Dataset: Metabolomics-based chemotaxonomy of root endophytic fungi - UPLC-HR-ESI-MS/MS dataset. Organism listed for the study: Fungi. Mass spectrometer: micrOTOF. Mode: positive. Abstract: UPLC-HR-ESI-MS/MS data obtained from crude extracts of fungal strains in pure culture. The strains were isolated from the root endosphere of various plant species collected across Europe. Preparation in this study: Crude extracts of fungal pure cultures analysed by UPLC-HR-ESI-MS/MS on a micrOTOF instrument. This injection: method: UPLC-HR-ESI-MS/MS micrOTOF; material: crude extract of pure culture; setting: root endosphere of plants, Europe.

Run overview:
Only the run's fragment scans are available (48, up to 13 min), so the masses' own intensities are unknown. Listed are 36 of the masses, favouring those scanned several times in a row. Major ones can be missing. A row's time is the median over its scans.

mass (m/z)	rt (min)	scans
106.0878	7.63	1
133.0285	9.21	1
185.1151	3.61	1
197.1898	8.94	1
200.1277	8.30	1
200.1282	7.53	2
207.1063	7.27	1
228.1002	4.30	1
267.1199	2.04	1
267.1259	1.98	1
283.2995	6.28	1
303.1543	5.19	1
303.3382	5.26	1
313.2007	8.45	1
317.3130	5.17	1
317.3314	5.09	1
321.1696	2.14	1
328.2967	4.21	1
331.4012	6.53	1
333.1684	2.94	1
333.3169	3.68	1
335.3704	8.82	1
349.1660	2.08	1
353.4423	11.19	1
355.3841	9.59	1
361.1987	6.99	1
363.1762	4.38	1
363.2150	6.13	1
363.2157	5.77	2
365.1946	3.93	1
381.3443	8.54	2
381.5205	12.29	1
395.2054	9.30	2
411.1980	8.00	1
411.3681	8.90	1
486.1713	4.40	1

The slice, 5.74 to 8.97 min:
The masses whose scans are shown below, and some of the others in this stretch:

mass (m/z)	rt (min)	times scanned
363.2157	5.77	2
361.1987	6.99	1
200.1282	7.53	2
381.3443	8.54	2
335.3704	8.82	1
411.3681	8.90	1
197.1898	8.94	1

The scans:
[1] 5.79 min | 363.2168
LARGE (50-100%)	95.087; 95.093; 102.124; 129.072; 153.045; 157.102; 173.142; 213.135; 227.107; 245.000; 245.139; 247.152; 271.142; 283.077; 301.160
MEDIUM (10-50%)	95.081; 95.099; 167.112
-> Tentative composition C21H31O5+. Much of the strong signal is not assigned to this ion.

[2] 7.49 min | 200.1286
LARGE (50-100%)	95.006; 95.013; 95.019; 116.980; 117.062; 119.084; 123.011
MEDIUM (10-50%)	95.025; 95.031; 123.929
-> Tentative composition C10H18NO3+. Much of the strong signal is not assigned to this ion.

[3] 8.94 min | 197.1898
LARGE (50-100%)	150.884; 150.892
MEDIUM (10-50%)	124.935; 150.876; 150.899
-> Tentative composition C13H25O+. Much of the strong signal is not assigned to this ion.

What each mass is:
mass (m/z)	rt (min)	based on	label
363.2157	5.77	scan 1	tentatively C21H31O5+ (the spectrum may be mixed)
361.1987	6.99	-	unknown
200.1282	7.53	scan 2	tentatively C10H18NO3+ (the spectrum may be mixed)
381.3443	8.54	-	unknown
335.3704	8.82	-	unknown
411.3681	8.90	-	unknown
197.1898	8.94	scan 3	tentatively C13H25O+ (the spectrum may be mixed)